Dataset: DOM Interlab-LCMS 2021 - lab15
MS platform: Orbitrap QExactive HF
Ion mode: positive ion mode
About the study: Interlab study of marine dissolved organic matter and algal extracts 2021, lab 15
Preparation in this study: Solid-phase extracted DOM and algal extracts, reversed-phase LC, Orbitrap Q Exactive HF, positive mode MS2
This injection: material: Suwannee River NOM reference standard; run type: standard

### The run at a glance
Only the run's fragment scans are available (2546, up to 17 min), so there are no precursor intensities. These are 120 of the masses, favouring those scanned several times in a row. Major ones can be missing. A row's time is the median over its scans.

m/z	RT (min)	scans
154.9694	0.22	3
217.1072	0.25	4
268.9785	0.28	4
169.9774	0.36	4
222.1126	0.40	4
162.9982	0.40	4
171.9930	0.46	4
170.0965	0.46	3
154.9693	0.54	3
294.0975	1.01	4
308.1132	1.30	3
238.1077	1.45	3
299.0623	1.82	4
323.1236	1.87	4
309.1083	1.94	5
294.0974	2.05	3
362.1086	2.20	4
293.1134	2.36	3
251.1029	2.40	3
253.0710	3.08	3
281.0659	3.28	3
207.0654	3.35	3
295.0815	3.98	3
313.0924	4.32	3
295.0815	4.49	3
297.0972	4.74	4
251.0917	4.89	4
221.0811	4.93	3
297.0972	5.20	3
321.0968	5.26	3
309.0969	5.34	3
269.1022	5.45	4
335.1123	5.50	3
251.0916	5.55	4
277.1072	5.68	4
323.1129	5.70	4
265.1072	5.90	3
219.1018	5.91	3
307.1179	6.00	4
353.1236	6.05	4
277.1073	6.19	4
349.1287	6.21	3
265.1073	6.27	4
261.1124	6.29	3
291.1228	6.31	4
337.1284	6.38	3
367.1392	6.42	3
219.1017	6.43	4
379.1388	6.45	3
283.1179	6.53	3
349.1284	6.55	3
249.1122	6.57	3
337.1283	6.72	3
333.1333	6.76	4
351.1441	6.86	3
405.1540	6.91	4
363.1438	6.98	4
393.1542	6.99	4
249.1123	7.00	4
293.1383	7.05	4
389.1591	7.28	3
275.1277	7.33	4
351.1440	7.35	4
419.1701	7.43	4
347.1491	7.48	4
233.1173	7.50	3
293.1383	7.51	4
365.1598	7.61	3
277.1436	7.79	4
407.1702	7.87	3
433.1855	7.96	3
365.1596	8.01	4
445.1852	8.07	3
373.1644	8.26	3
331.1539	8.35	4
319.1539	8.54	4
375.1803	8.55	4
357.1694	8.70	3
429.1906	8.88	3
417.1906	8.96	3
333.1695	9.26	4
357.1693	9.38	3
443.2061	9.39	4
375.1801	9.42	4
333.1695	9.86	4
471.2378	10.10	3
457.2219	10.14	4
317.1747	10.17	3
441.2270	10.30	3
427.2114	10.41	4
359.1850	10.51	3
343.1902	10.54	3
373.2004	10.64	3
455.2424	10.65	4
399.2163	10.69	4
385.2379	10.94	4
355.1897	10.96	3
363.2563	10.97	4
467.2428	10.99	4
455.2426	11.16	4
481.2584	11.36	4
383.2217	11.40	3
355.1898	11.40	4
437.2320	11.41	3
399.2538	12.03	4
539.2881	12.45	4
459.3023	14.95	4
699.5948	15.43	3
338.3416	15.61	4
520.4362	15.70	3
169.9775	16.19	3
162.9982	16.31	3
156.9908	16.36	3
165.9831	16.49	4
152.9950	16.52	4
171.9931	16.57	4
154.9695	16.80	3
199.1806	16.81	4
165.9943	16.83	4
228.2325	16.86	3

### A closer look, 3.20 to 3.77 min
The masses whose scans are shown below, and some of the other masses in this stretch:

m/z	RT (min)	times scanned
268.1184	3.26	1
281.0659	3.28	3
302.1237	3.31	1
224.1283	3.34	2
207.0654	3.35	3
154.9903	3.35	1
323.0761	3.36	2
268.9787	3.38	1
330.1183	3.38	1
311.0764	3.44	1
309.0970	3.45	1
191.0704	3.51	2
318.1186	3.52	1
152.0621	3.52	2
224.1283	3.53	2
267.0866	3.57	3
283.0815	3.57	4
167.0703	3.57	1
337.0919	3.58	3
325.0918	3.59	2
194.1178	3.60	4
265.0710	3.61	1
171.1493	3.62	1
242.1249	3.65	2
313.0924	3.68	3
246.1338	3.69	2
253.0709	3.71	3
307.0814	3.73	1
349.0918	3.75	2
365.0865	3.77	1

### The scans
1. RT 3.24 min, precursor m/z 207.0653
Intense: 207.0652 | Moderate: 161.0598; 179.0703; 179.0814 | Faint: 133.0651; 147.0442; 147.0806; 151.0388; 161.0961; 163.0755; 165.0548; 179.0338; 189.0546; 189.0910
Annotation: Precursor loses H2O to 189.0546, CO to 179.0703, C2H4 to 179.0338, CH2O2 to 161.0598.

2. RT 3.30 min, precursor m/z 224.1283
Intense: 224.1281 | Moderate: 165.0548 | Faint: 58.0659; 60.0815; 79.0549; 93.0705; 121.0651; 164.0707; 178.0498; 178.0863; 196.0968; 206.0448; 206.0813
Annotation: The ion is C12H18NO3+. (p = 1.00)

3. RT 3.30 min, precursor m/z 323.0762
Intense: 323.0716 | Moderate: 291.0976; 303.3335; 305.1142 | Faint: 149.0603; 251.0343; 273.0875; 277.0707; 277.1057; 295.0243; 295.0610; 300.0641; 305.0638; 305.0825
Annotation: Tentative composition C15H15O8+.

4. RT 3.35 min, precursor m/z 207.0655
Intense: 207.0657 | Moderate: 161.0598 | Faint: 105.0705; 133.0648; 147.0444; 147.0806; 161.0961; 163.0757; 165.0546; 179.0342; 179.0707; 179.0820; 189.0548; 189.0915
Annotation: The ion is C11H11O4+. (p = 1.00)

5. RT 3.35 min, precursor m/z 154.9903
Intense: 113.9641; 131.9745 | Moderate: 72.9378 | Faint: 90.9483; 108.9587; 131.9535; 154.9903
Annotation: Reads as inorganic or metal-containing ion. (p = 0.80)

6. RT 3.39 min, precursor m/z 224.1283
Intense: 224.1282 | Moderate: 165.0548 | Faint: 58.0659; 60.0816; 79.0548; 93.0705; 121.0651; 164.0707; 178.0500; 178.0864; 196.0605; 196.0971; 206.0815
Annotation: The ion is C12H18NO3+. (p = 1.00)

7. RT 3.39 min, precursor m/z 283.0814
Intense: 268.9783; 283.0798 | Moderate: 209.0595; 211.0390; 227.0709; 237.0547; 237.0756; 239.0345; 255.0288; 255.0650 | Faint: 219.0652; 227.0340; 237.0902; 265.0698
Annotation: Precursor loses CH2O2 + H2O to 219.0652.

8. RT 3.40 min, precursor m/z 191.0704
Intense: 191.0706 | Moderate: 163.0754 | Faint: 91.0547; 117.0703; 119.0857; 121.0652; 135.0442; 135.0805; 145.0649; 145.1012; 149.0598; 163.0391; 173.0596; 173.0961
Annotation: The ion is C11H11O3+. (p = 1.00)

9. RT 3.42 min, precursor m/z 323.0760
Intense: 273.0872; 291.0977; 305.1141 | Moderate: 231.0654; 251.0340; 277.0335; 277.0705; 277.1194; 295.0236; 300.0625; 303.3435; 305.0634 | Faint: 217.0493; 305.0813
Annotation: Tentative composition C15H15O8+.

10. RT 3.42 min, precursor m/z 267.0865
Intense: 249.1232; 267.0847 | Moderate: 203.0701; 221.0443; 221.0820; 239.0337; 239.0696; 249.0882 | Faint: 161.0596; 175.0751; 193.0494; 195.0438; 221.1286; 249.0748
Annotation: Precursor loses CH2O2 to 221.0820. Tentative composition C13H15O6+. The call may need more than this one scan.

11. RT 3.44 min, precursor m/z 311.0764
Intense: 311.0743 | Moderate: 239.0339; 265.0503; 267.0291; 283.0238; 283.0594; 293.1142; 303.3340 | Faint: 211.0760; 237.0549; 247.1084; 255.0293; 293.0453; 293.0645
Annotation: Unknown.

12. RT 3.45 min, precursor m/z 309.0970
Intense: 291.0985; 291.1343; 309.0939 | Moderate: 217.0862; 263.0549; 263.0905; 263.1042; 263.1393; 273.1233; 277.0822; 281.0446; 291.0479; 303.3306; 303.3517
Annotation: Tentative composition C15H17O7+.

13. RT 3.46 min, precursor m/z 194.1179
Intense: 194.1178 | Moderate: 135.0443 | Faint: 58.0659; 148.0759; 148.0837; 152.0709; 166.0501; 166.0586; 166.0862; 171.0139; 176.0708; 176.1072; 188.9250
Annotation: Ion C11H16NO2+, likely [M+H]+ of C11H15NO2; structure open. (p = 0.95)

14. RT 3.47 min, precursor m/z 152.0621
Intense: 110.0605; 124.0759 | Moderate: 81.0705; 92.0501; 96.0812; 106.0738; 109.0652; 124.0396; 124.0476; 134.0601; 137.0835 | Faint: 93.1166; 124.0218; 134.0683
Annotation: No annotation.

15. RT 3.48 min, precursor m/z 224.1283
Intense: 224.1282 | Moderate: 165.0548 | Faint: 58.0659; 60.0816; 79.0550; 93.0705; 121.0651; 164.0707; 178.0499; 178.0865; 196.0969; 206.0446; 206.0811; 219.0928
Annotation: The ion is C12H18NO3+. (p = 1.00)

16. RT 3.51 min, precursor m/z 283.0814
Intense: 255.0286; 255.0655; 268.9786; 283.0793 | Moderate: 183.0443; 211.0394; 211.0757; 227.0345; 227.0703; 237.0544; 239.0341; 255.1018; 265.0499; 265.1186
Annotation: Not annotated.

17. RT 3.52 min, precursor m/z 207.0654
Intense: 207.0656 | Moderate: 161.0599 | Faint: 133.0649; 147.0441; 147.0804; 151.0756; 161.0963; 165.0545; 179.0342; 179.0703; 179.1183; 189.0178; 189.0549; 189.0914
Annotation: The ion is C11H11O4+. (p = 0.99)

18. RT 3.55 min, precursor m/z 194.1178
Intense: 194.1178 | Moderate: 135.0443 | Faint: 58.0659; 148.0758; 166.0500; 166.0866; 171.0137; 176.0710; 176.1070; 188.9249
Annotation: Precursor loses C2H6O to 148.0758, C3H9N to 135.0443. [M]+ of C11H16NO2; a weak lead is (4-carboxyphenyl)methyl-trimethylazanium, C[N+](C)(C)Cc1ccc(C(=O)O)cc1 or something close to it. (p = 0.51).
Chance of each structure for C11H16NO2 [M]+:
  33% (4-carboxyphenyl)methyl-trimethylazanium, C[N+](C)(C)Cc1ccc(C(=O)O)cc1
  6% (3-carboxyphenyl)methyl-trimethylazanium, C[N+](C)(C)Cc1cccc(C(=O)O)c1
  61% other

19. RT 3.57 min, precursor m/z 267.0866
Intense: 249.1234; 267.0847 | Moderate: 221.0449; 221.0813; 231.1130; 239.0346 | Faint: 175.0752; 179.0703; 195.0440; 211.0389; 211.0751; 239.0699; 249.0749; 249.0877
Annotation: Precursor loses CH2O2 to 221.0813, C2H6O to 221.0449. Tentative composition C13H15O6+.

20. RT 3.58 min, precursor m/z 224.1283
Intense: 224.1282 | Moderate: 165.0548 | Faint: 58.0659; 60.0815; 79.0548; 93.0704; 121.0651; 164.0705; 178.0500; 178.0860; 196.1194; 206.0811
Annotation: The ion is C12H18NO3+. (p = 1.00)

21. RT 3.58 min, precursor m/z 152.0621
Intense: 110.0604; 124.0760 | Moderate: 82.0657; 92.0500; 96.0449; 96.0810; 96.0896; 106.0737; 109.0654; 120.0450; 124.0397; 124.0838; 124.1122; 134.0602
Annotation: No confident match or formula.

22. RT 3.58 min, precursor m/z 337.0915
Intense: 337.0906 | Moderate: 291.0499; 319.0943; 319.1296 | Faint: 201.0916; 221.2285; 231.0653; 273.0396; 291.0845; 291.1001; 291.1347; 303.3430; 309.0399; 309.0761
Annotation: Precursor loses C2H6O to 291.0499.

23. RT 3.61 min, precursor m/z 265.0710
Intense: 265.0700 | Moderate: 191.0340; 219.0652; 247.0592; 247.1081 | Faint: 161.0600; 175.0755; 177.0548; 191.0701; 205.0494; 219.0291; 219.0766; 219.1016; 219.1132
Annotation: Precursor loses C2H6O to 219.0291. Tentative composition C13H13O6+. (p = 0.84)

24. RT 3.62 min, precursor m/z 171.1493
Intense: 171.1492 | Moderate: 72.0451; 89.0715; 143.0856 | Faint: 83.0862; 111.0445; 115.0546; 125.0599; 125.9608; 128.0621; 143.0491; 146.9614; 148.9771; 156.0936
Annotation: Tentatively 3-Cyclohexyl-1,1-dimethylurea, CN(C)C(=O)NC1CCCCC1 (C9H18N2O, [M+H]+).

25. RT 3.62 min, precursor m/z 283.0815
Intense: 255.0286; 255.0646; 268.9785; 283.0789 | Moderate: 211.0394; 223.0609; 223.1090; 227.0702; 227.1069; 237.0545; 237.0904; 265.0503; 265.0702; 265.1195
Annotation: Precursor loses C2H4O2 to 223.0609. Tentative composition C13H15O7+. Another ion of the same compound would help confirm this.

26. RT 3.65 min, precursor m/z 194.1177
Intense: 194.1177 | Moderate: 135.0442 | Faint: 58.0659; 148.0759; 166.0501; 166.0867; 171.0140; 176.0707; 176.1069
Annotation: Precursor loses C3H9N to 135.0442. [M]+ of C11H16NO2; a weak lead is (4-carboxyphenyl)methyl-trimethylazanium, C[N+](C)(C)Cc1ccc(C(=O)O)cc1 or something close to it. (p = 0.51).
Chance of each structure for C11H16NO2 [M]+:
  33% (4-carboxyphenyl)methyl-trimethylazanium, C[N+](C)(C)Cc1ccc(C(=O)O)cc1
  6% (3-carboxyphenyl)methyl-trimethylazanium, C[N+](C)(C)Cc1cccc(C(=O)O)c1
  61% other

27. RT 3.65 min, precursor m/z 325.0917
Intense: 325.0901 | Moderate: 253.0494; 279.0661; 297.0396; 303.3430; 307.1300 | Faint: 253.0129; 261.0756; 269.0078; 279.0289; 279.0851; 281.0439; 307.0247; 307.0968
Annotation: Precursor loses CH2O2 + H2O to 261.0756.

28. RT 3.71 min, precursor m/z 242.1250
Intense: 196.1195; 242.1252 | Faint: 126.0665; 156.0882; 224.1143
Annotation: Ion C9H16N5O3+, likely [M+H]+ of C9H15N5O3; structure open. (p = 0.98). Likely class: Carboxylic acids and derivatives.
Chance of each structure for C9H15N5O3 [M+H]+:
  44% CCNc1nc(NC(C)(C)C(=O)O)[nH]c(=O)n1
  56% other

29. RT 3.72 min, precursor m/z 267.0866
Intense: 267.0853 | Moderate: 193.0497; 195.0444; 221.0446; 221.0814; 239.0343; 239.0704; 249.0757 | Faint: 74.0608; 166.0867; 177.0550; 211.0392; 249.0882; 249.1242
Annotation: Precursor loses CH2O2 to 221.0814, C2H6O to 221.0446. By mass alone: 74.0608 C3H8NO+.

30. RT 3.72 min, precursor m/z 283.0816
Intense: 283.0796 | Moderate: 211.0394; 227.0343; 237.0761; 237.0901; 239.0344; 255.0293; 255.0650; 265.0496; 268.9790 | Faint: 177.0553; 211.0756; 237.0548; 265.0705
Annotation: Precursor loses CH2O2 to 237.0761.

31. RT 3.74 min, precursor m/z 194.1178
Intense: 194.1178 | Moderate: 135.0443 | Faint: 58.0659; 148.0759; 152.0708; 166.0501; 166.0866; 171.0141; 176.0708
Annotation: Precursor loses C3H9N to 135.0443. [M]+ of C11H16NO2; a weak lead is (4-carboxyphenyl)methyl-trimethylazanium, C[N+](C)(C)Cc1ccc(C(=O)O)cc1 or something close to it. (p = 0.51).
Chance of each structure for C11H16NO2 [M]+:
  33% (4-carboxyphenyl)methyl-trimethylazanium, C[N+](C)(C)Cc1ccc(C(=O)O)cc1
  6% (3-carboxyphenyl)methyl-trimethylazanium, C[N+](C)(C)Cc1cccc(C(=O)O)c1
  61% other

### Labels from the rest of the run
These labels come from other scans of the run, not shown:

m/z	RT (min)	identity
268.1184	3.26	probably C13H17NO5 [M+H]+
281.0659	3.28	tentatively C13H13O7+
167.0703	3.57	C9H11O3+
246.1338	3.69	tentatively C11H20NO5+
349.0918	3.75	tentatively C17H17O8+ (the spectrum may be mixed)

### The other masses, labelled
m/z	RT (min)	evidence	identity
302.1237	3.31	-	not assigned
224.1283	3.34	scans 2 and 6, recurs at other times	C12H18NO3+ (perhaps background, or a peak's tail)
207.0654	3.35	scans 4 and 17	C11H11O4+
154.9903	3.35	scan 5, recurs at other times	probably an inorganic or metal-containing ion (perhaps background, or a peak's tail)
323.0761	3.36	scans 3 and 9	tentatively C15H15O8+
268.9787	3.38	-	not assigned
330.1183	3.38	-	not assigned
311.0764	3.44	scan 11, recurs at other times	not assigned (perhaps background, or a peak's tail)
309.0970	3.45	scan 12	tentatively C15H17O7+
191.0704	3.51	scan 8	C11H11O3+
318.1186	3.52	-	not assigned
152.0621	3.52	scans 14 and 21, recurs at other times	not assigned (perhaps background, or a peak's tail)
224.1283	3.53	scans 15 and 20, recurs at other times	C12H18NO3+ (perhaps background, or a peak's tail)
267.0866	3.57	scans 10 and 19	tentatively C13H15O6+
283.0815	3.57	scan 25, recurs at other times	tentatively C13H15O7+ (perhaps background, or a peak's tail)
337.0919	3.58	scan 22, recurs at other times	not assigned (perhaps background, or a peak's tail)
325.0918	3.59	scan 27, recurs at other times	not assigned (perhaps background, or a peak's tail)
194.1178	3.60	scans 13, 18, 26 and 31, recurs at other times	tentatively (4-carboxyphenyl)methyl-trimethylazanium or an isomer, C11H16NO2 [M]+, usually a lab contaminant (perhaps background, or a peak's tail)
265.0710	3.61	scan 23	tentatively C13H13O6+
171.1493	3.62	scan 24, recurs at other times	tentatively 3-Cyclohexyl-1,1-dimethylurea, C9H18N2O [M+H]+ (perhaps background, or a peak's tail)
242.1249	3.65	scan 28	probably C9H15N5O3 [M+H]+
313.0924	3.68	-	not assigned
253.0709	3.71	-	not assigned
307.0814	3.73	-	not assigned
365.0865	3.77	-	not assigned